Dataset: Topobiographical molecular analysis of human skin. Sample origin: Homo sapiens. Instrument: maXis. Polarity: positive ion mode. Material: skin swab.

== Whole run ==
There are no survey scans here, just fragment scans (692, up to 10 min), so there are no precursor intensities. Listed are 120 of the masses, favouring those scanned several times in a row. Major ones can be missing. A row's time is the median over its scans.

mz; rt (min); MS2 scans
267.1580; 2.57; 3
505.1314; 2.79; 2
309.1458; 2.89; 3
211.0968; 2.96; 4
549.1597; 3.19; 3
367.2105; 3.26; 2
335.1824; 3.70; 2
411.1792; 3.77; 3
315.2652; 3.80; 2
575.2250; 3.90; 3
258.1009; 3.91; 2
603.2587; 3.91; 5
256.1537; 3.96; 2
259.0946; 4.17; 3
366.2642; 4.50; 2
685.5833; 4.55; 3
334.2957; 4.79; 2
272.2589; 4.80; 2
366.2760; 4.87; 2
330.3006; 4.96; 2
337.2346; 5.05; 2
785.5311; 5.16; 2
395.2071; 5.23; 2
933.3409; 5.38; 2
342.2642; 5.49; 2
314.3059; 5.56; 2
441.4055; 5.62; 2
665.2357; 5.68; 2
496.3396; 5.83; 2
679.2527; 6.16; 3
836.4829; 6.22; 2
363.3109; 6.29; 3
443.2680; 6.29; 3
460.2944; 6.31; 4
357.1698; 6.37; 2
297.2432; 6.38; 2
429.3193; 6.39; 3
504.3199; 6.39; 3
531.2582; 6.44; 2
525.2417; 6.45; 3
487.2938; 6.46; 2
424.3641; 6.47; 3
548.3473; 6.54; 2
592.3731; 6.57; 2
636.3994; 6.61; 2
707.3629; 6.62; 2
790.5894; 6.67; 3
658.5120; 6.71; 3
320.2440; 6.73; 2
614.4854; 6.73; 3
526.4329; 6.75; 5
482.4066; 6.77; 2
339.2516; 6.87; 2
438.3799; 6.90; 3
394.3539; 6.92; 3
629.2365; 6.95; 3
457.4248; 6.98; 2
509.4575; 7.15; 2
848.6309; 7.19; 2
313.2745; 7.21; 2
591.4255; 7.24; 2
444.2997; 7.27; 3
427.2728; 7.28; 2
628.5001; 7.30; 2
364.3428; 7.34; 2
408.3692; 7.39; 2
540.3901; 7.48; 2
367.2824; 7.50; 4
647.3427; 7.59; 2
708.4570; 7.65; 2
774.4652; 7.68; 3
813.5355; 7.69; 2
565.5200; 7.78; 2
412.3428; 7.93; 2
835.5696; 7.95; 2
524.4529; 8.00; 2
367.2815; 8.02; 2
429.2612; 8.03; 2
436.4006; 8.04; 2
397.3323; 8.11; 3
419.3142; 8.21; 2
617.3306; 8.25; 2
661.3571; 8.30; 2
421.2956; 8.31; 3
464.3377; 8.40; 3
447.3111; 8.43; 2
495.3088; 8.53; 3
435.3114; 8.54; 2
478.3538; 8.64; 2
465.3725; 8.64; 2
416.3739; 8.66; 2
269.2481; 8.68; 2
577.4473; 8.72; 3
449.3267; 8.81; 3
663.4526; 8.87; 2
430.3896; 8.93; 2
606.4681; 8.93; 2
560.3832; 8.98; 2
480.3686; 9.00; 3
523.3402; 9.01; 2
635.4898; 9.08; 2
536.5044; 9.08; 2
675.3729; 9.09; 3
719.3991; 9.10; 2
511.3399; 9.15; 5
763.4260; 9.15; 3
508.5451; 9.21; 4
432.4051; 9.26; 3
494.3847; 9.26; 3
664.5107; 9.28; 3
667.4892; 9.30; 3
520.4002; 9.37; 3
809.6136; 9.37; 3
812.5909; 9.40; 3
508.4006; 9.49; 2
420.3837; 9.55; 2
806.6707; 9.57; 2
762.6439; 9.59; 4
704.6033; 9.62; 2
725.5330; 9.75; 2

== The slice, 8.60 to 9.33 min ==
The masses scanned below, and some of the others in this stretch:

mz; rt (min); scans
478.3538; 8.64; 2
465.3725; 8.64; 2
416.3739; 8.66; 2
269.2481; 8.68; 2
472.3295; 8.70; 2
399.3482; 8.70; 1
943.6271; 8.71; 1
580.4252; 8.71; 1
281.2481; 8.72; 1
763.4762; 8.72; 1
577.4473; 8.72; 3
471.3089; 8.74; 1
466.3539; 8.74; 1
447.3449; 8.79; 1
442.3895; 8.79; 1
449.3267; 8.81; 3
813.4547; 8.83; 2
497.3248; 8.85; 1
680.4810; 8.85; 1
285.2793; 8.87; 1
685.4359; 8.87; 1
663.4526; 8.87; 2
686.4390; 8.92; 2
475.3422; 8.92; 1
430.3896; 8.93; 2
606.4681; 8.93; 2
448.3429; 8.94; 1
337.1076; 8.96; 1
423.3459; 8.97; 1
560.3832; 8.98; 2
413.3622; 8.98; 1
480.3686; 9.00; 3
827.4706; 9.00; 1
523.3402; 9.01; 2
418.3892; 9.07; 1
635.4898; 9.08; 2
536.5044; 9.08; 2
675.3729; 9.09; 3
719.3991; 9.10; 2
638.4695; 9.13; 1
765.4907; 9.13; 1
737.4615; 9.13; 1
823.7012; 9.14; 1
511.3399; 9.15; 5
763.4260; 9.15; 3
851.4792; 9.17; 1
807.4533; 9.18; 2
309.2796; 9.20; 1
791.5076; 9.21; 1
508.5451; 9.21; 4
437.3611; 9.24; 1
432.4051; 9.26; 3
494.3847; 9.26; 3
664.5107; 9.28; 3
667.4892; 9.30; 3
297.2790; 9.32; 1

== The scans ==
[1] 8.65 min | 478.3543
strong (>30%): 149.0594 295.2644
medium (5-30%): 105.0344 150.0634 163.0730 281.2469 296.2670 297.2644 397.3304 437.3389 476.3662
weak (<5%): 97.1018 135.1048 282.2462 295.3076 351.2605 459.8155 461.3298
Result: Tentative composition C28H48NO5+.
Assigned peaks: 105.0344: C7H5O+; 149.0594: C9H9O2+; 163.0730: C10H11O2+; 281.2469: C18H33O2+; 295.2644: C19H35O2+; 397.3304: C24H45O4+ (loss of C4H3NO)

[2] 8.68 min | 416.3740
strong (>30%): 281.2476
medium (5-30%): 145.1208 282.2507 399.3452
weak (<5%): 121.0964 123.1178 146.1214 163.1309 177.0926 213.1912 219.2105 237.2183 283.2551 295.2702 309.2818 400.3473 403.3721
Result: Likely formula C24H46O4 ([M+NH4]+, ion C24H50NO4+). Some main peaks are unassigned, so the spectrum may be mixed.

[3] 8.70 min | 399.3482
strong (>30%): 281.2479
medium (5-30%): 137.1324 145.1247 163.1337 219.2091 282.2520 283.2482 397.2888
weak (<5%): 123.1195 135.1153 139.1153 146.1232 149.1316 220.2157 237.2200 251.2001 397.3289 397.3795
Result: Elutes with scan 2, and together they fit one molecule, C24H46O4, as [M+NH4]+ there and [M+H]+ here. The ion is then C24H47O4+.
Possible structures for C24H46O4 [M+H]+ (probability): CCCCCCC=CCCCCCCCC(=O)OCCOCCOCCCC (in silico): 0.21; something else: 0.79
Assigned peaks: 137.1324: C10H17+; 163.1337: C8H19O3+; 219.2091: C16H27+; 281.2479: C18H33O2+

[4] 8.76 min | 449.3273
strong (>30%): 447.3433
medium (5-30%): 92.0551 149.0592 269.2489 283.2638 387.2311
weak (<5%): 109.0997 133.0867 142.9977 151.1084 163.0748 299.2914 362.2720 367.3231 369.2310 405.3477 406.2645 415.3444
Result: The ion is C27H45O5+. This scan alone may not settle the call. Some main peaks are unassigned, so the spectrum may be mixed.

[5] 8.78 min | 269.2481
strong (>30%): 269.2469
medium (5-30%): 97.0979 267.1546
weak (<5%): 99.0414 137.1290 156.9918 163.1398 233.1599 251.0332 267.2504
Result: Tentative composition C17H33O2+. This scan alone may not settle the call.

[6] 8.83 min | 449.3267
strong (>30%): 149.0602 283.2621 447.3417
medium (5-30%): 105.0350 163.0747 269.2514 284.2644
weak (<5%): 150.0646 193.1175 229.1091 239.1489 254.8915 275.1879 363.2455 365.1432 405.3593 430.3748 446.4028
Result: [M+H]+ of C27H44O5; probably 2-(2-hexadecanoyloxyethoxy)ethyl benzoate, CCCCCCCCCCCCCCCC(=O)OCCOCCOC(=O)c1ccccc1 or a near isomer. Likely class: Benzene and substituted derivatives.
Assigned peaks: 149.0602: C9H9O2+; 163.0747: C10H11O2+; 283.2621: C18H35O2+

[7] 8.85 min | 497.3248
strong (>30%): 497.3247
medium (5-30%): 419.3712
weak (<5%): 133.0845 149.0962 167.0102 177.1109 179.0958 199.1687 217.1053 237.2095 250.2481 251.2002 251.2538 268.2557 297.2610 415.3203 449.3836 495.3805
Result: Tentative composition C29H46NaO5+. This ion alone may not settle the call.

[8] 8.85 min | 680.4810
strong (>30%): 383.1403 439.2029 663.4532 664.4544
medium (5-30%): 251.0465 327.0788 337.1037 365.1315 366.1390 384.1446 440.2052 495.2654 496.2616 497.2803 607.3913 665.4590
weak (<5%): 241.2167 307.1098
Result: [M+NH4]+ of C42H63O4P, probably Tris(2,4-di-tert-butylphenyl)phosphate, CC(C)(C)c1ccc(OP(=O)(Oc2ccc(C(C)(C)C)cc2C(C)(C)C)Oc2ccc(C(C)(C)C)cc2C(C)(C)C)c(C(C)(C)C)c1.
Possible structures for C42H63O4P [M+NH4]+ (probability): Tris(2,4-di-tert-butylphenyl)phosphate, CC(C)(C)c1ccc(OP(=O)(Oc2ccc(C(C)(C)C)cc2C(C)(C)C)Oc2ccc(C(C)(C)C)cc2C(C)(C)C)c(C(C)(C)C)c1: 0.83; something else: 0.17
Assigned peaks: 383.1403: C22H24O4P+; 439.2029: C26H32O4P+; 495.2654: C30H40O4P+; 496.2616: C29H39NO4P+; 497.2803: C30H42O4P+; 607.3913: C38H56O4P+ (loss of C4H11N); 663.4532: C42H64O4P+ (loss of NH3)

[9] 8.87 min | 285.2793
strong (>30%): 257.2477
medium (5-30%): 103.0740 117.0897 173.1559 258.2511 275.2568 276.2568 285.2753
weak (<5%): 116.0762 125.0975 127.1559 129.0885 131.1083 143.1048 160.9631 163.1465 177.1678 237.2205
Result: Tentatively ethyl hexadecanoate, CCCCCCCCCCCCCCCC(=O)OCC or a related isomer (C18H36O2, [M+H]+). Likely class: Fatty Acyls.
Assigned peaks: 103.0740: C5H11O2+; 117.0897: C6H13O2+; 143.1048: C8H15O2+; 237.2205: C16H29O+; 257.2477: C16H33O2+ (loss of C2H4); 285.2753: C18H37O2+ precursor

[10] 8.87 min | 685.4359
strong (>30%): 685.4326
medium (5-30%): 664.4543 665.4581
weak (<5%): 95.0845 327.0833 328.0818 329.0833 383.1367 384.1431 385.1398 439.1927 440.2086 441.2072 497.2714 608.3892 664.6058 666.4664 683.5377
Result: Comes out with scan 8, and the two masses fit one molecule, C42H63O4P, as [M+NH4]+ there and [M+Na]+ here. That would make the ion C42H63NaO4P+.

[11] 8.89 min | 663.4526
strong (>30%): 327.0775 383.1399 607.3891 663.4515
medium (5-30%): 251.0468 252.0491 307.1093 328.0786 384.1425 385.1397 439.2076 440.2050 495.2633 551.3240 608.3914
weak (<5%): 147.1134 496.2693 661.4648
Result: Elutes with scan 8, and the two masses fit one molecule, C42H63O4P, as [M+NH4]+ there and [M+H]+ here. [M+H]+ of C42H63O4P, probably Tris(2,4-di-tert-butylphenyl)phosphate, CC(C)(C)c1ccc(OP(=O)(Oc2ccc(C(C)(C)C)cc2C(C)(C)C)Oc2ccc(C(C)(C)C)cc2C(C)(C)C)c(C(C)(C)C)c1. Likely class: Organic phosphoric acids and derivatives.
Possible structures for C42H63O4P [M+H]+ (probability): Tris(2,4-di-tert-butylphenyl)phosphate, CC(C)(C)c1ccc(OP(=O)(Oc2ccc(C(C)(C)C)cc2C(C)(C)C)Oc2ccc(C(C)(C)C)cc2C(C)(C)C)c(C(C)(C)C)c1: 0.73; something else: 0.27
Assigned peaks: 383.1399: C22H24O4P+; 495.2633: C30H40O4P+; 551.3240: C34H48O4P+; 607.3891: C38H56O4P+ (loss of C4H8); 663.4515: C42H64O4P+ precursor

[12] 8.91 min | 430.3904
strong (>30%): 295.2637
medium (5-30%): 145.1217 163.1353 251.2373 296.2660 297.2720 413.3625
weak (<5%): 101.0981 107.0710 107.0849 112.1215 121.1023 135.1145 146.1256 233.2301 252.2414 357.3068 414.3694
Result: Tentative composition C25H52NO4+. Some main peaks are unassigned, so the spectrum may be mixed.

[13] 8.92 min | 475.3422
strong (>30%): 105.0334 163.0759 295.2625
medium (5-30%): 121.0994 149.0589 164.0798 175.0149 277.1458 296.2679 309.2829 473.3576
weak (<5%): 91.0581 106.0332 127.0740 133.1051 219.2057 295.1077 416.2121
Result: Tentatively 2-[2-[(Z)-octadec-9-enoyl]oxyethoxy]ethyl benzoate, CCCCCCCCC=CCCCCCCCC(=O)OCCOCCOC(=O)c1ccccc1 or a related isomer (C29H46O5, [M+H]+).
Assigned peaks: 105.0334: C7H5O+; 121.0994: C9H13+; 127.0740: C7H11O2+; 149.0589: C9H9O2+; 163.0759: C10H11O2+; 295.2625: C19H35O2+

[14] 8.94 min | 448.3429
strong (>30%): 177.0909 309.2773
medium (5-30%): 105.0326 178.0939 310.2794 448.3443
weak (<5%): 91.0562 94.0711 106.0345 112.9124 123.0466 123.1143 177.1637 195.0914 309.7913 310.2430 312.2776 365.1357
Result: Likely formula C27H42O4 ([M+NH4]+, ion C27H46NO4+). This scan alone may not settle the call.
Assigned peaks: 105.0326: C7H5O+; 177.0909: C11H13O2+; 309.2773: C20H37O2+; 448.3443: C27H46NO4+ precursor

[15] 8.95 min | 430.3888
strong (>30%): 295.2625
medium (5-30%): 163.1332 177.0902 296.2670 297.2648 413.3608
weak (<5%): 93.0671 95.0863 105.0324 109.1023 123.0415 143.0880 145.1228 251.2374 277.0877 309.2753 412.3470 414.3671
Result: Tentative composition C25H52NO4+. Some main peaks are unassigned, so the spectrum may be mixed.

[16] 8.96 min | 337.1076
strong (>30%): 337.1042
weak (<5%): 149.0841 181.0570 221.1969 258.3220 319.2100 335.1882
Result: Tentative composition C18H18NaO5+. This ion alone may not settle the call.

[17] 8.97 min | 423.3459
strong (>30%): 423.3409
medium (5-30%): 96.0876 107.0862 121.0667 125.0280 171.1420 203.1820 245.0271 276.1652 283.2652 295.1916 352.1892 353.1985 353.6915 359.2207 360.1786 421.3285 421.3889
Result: Tentative composition C24H48NaO4+. This ion alone may not settle the call.

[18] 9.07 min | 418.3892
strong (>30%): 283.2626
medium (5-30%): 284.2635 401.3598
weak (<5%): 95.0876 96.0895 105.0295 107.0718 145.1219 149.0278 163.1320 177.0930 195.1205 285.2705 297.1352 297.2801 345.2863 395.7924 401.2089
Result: The ion is C24H52NO4+. Some main peaks are unassigned, so the spectrum may be mixed.

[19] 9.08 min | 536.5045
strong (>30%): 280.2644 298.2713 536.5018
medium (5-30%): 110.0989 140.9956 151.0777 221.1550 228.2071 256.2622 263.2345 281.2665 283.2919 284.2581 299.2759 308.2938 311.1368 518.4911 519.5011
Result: Tentative composition C34H66NO3+.
Assigned peaks: 256.2622: C16H34NO+; 263.2345: C18H31O+; 280.2644: C18H34NO+; 284.2581: C17H34NO2+; 298.2713: C18H36NO2+; 308.2938: C20H38NO+; 518.4911: C34H64NO2+ (loss of H2O); 536.5018: C34H66NO3+ precursor

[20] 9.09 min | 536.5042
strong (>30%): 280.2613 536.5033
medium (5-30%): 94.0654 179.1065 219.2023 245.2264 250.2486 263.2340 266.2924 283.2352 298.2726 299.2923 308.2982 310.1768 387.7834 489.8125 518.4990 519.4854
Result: Tentatively the lipid Cer 34:2;O2 (C34H65NO3, [M+H]+).

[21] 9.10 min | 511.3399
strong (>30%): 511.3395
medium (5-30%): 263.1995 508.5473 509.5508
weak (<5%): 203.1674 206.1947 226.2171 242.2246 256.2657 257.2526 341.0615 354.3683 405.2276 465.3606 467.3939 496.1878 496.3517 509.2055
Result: Tentative composition C30H48NaO5+. This ion alone may not settle the call.

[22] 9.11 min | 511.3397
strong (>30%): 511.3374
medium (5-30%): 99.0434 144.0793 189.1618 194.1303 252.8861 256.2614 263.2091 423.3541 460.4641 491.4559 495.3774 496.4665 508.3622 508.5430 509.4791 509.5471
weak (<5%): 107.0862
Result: Tentative composition C30H48NaO5+. This ion alone may not settle the call.

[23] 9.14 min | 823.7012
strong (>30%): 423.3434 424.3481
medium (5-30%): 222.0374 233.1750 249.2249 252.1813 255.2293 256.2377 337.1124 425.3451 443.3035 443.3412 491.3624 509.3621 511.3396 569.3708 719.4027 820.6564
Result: Tentatively 2-(2-butoxyethoxy)ethyl hexadecanoate, CCCCCCCCCCCCCCCC(=O)OCCOCCOCCCC or a related isomer (C24H48O4, [2M+Na]+). Likely class: Fatty Acyls. This ion alone may not settle the call.
Assigned peaks: 233.1750: C12H25O4+; 255.2293: C16H31O2+

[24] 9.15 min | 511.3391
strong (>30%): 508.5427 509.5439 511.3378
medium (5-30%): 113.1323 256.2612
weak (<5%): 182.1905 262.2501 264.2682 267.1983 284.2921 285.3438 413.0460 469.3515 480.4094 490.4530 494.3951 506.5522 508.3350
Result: Tentative composition C30H48NaO5+. This ion alone may not settle the call.

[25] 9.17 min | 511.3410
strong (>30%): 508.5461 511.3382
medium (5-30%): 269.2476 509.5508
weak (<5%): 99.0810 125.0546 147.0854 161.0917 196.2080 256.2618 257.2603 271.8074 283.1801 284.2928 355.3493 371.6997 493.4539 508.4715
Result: Tentative composition C30H48NaO5+. This ion alone may not settle the call.

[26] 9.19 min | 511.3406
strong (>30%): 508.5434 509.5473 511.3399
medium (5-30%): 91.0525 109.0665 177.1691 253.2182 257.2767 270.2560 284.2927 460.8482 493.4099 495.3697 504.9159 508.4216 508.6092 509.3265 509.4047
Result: Tentative composition C30H48NaO5+. This ion alone may not settle the call. Some main peaks are unassigned, so the spectrum may be mixed.

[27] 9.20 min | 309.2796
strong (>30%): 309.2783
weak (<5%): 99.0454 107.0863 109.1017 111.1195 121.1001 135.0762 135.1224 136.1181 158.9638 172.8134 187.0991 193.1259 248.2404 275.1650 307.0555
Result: Tentative composition C20H37O2+. This scan alone may not settle the call.

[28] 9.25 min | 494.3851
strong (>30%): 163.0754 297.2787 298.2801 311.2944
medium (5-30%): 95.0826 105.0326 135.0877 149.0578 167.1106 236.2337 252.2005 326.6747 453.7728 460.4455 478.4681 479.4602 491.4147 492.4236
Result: Tentative composition C29H52NO5+.
Assigned peaks: 105.0326: C7H5O+; 149.0578: C9H9O2+; 163.0754: C10H11O2+; 236.2337: C16H30N+; 297.2787: C19H37O2+; 311.2944: C20H39O2+

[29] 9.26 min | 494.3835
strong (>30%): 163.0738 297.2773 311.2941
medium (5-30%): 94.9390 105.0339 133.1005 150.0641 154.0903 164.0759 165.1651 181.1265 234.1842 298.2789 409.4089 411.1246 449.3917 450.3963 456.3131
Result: Tentative composition C29H52NO5+.
Assigned peaks: 105.0339: C7H5O+; 133.1005: C10H13+; 163.0738: C10H11O2+; 234.1842: C15H24NO+; 297.2773: C19H37O2+; 311.2941: C20H39O2+; 450.3963: C28H52NO3+ (loss of CO2)

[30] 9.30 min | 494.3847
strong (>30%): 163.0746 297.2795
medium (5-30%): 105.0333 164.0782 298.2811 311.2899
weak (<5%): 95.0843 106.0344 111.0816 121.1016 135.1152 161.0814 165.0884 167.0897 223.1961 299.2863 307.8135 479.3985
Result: Likely formula C29H48O5 ([M+NH4]+, ion C29H52NO5+). Likely class: Benzene and substituted derivatives.
Possible structures for C29H48O5 [M+NH4]+ (probability): CCCCCCCCCCCCCCCC(=O)OCC(C)OCC(C)OC(=O)c1ccccc1 (in silico): 0.19; CCCCCCCCCCCCCCCC(=O)OC(C)COC(C)COC(=O)c1ccccc1 (in silico): 0.03; something else: 0.78
Assigned peaks: 95.0843: C7H11+; 105.0333: C7H5O+; 163.0746: C10H11O2+; 297.2795: C19H37O2+; 311.2899: C20H39O2+

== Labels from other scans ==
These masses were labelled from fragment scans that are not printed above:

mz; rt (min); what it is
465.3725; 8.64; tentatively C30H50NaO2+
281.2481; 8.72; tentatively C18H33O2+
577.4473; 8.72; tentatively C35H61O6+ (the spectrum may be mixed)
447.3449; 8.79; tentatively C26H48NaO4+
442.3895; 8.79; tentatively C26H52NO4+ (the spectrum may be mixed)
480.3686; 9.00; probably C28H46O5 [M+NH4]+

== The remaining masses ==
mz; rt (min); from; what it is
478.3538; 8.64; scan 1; tentatively C28H48NO5+
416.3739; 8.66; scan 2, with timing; probably [M+NH4]+ of the molecule that gives 399.3482 (C24H46O4)
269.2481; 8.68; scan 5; tentatively C17H33O2+
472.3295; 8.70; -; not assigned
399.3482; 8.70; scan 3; probably C24H46O4 [M+H]+
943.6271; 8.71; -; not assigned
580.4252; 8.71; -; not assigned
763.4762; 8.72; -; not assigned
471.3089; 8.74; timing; probably [M+Na]+ of the molecule that gives 449.3267 (likely 2-(2-hexadecanoyloxyethoxy)ethyl benzoate or an isomer), usually a lab contaminant
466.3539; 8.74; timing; probably [M+NH4]+ of the molecule that gives 449.3267 (likely 2-(2-hexadecanoyloxyethoxy)ethyl benzoate or an isomer), usually a lab contaminant
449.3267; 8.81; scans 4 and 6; likely 2-(2-hexadecanoyloxyethoxy)ethyl benzoate or an isomer, C27H44O5 [M+H]+, usually a lab contaminant
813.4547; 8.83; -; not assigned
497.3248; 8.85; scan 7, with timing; probably [M+Na]+ of the molecule that gives 475.3422 (C29H46O5), usually a lab contaminant
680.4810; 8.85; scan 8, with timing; probably [M+NH4]+ of the molecule that gives 663.4526 (likely Tris(2,4-di-tert-butylphenyl)phosphate), usually a lab contaminant
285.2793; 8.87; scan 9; tentatively ethyl hexadecanoate or an isomer, C18H36O2 [M+H]+
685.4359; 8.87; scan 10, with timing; probably [M+Na]+ of the molecule that gives 663.4526 (likely Tris(2,4-di-tert-butylphenyl)phosphate), usually a lab contaminant
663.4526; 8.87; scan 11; likely Tris(2,4-di-tert-butylphenyl)phosphate, C42H63O4P [M+H]+, usually a lab contaminant
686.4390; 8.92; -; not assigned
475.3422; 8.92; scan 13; tentatively 2-[2-[(Z)-octadec-9-enoyl]oxyethoxy]ethyl benzoate or an isomer, C29H46O5 [M+H]+, usually a lab contaminant
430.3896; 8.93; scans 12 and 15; tentatively C25H52NO4+ (the spectrum may be mixed)
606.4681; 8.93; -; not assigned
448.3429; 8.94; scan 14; probably C27H42O4 [M+NH4]+
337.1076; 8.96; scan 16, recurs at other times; tentatively C18H18NaO5+ (perhaps background, or a peak's tail)
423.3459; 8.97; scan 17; tentatively C24H48NaO4+
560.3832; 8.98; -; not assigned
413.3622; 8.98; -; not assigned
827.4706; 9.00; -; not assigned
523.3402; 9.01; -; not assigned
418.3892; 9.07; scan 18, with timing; probably [M+NH4]+ of the molecule that gives 823.7012 (tentatively 2-(2-butoxyethoxy)ethyl hexadecanoate or an isomer), usually a lab contaminant
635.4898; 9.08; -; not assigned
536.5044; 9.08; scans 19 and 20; tentatively Cer 34:2;O2, C34H65NO3 [M+H]+
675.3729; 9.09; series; probably a PEG-type polymer or detergent, one of a series with steps of C2H4O
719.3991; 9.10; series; probably a PEG-type polymer or detergent, one of a series with steps of C2H4O
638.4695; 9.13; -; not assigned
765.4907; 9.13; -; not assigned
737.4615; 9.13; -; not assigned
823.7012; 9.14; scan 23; tentatively 2-(2-butoxyethoxy)ethyl hexadecanoate or an isomer, C24H48O4 [2M+Na]+, usually a lab contaminant
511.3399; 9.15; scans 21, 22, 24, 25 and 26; tentatively C30H48NaO5+
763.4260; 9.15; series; probably a PEG-type polymer or detergent, one of a series with steps of C2H4O
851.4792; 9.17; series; probably a PEG-type polymer or detergent, one of a series with steps of C2H4O
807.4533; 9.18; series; probably a PEG-type polymer or detergent, one of a series with steps of C2H4O
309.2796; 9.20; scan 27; tentatively C20H37O2+
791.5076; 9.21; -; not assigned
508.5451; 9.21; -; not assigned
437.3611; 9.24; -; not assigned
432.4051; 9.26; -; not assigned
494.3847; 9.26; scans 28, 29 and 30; probably C29H48O5 [M+NH4]+
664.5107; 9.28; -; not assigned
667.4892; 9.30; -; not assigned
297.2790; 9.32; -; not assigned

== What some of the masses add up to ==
- At 8.70 min, 2 masses probably come from one molecule, C24H46O4: 399.3482 [M+H]+ and 416.3739 [M+NH4]+.
- At 8.81 min, 3 masses probably come from one molecule, likely 2-(2-hexadecanoyloxyethoxy)ethyl benzoate or an isomer (C27H44O5), usually a lab contaminant: 449.3267 [M+H]+, 471.3089 [M+Na]+ and 466.3539 [M+NH4]+.
- At 8.87 min, 3 masses probably come from one molecule, likely Tris(2,4-di-tert-butylphenyl)phosphate (C42H63O4P), usually a lab contaminant: 663.4526 [M+H]+, 685.4359 [M+Na]+ and 680.4810 [M+NH4]+.
- At 8.92 min, 2 masses probably come from one molecule, tentatively 2-[2-[(Z)-octadec-9-enoyl]oxyethoxy]ethyl benzoate or an isomer (C29H46O5), usually a lab contaminant: 475.3422 [M+H]+ and 497.3248 [M+Na]+.
- At 9.14 min, 2 masses probably come from one molecule, tentatively 2-(2-butoxyethoxy)ethyl hexadecanoate or an isomer (C24H48O4), usually a lab contaminant: 823.7012 [2M+Na]+ and 418.3892 [M+NH4]+.